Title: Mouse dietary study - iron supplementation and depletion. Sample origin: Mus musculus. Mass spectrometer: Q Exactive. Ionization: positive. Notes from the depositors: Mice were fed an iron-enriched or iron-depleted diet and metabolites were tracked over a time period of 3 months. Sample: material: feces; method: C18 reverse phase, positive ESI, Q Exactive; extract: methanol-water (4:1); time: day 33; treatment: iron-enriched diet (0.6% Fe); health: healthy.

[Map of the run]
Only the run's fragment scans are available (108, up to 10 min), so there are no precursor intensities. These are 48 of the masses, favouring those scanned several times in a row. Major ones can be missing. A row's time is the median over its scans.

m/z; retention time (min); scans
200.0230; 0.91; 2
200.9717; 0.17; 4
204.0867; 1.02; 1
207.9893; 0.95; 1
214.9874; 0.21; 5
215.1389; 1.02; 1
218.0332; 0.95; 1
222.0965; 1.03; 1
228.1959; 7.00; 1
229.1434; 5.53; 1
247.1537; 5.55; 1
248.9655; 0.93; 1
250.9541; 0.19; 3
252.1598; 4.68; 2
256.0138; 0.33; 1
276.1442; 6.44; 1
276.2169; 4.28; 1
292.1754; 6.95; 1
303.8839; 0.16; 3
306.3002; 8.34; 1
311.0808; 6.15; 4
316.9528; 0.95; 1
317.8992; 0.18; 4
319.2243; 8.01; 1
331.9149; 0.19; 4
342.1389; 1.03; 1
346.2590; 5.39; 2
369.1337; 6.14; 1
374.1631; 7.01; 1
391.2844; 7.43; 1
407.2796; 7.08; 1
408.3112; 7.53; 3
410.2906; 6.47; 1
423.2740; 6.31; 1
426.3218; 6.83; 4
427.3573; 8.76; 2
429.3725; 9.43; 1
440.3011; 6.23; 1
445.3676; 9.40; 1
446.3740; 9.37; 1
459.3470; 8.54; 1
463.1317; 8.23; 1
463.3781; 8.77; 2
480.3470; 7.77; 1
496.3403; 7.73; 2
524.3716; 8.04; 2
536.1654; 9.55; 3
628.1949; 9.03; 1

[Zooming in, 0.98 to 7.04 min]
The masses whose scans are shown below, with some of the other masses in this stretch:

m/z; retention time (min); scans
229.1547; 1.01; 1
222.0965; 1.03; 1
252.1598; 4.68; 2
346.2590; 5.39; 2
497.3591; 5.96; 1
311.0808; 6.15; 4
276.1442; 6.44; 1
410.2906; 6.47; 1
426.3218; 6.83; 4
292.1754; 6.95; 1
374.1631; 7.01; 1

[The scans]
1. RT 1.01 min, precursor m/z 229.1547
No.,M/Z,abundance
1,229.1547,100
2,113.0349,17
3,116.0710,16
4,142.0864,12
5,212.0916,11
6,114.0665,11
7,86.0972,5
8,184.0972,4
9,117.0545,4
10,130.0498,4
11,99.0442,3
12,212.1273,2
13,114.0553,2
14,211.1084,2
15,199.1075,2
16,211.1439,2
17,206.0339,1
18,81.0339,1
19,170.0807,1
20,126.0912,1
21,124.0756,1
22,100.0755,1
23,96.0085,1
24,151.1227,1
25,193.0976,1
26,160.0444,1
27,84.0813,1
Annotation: Ion formula C11H21N2O3+; adduct and structure open. Estimated probability 0.90.
Assigned peaks:
229.1547: precursor
211.1439: C11H19N2O2+
199.1075: C9H15N2O3+
184.0972: C9H14NO3+
170.0807: C8H12NO3+
151.1227: C9H15N2+
142.0864: C7H12NO2+
130.0498: C5H8NO3+
126.0912: C7H12NO+
124.0756: C7H10NO+
117.0545: C5H9O3+
116.0710: C5H10NO2+
114.0553: C5H8NO2+
113.0349: C4H5N2O2+
100.0755: C5H10NO+
99.0442: C5H7O2+
96.0085: C4H2NO2+
86.0972: C5H12N+
84.0813: C5H10N+
81.0339: C5H5O+

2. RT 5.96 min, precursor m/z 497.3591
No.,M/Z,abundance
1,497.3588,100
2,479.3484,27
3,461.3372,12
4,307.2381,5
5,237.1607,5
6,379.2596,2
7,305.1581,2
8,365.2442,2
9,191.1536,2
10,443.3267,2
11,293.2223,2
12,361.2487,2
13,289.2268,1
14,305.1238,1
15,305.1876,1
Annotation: Best ion formula, uncertain: C27H49N2O6+. Estimated probability 0.77.
Assigned peaks:
497.3588: precursor
479.3484: C27H47N2O5+
461.3372: C27H45N2O4+
443.3267: C27H43N2O3+
379.2596: C21H35N2O4+
365.2442: C20H33N2O4+
307.2381: C18H31N2O2+
293.2223: C17H29N2O2+
289.2268: C18H29N2O+
237.1607: C13H21N2O2+

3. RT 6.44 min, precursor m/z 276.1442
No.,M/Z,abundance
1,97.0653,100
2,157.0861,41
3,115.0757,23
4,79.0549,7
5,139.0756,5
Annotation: Ion C12H22NO6+, likely [M+NH4]+ of C12H18O6; structure open. Estimated probability 0.97.
Assigned peaks:
157.0861: C8H13O3+
139.0756: C8H11O2+
115.0757: C6H11O2+
97.0653: C6H9O+
79.0549: C6H7+

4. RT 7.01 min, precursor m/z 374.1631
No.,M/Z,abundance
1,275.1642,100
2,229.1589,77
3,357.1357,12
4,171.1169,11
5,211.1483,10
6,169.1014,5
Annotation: Ion C17H28NO6S+, likely [M+NH4]+ of C17H24O6S; structure open. Estimated probability 0.91.
Assigned peaks:
357.1357: C17H25O6S+
275.1642: C17H23O3+
229.1589: C16H21O+
211.1483: C16H19+
171.1169: C13H15+
169.1014: C13H13+

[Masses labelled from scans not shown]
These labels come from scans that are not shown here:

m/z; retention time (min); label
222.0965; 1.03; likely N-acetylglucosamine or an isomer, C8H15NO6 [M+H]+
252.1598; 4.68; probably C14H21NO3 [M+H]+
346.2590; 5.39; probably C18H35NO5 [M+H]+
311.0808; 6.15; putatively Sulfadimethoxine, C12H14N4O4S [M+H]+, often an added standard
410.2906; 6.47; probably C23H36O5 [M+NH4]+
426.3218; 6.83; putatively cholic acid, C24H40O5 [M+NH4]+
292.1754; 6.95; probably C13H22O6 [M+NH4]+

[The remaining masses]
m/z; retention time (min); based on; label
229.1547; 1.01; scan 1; C11H21N2O3+
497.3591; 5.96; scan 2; tentatively C27H49N2O6+
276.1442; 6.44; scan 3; probably C12H18O6 [M+NH4]+
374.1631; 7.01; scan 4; probably C17H24O6S [M+NH4]+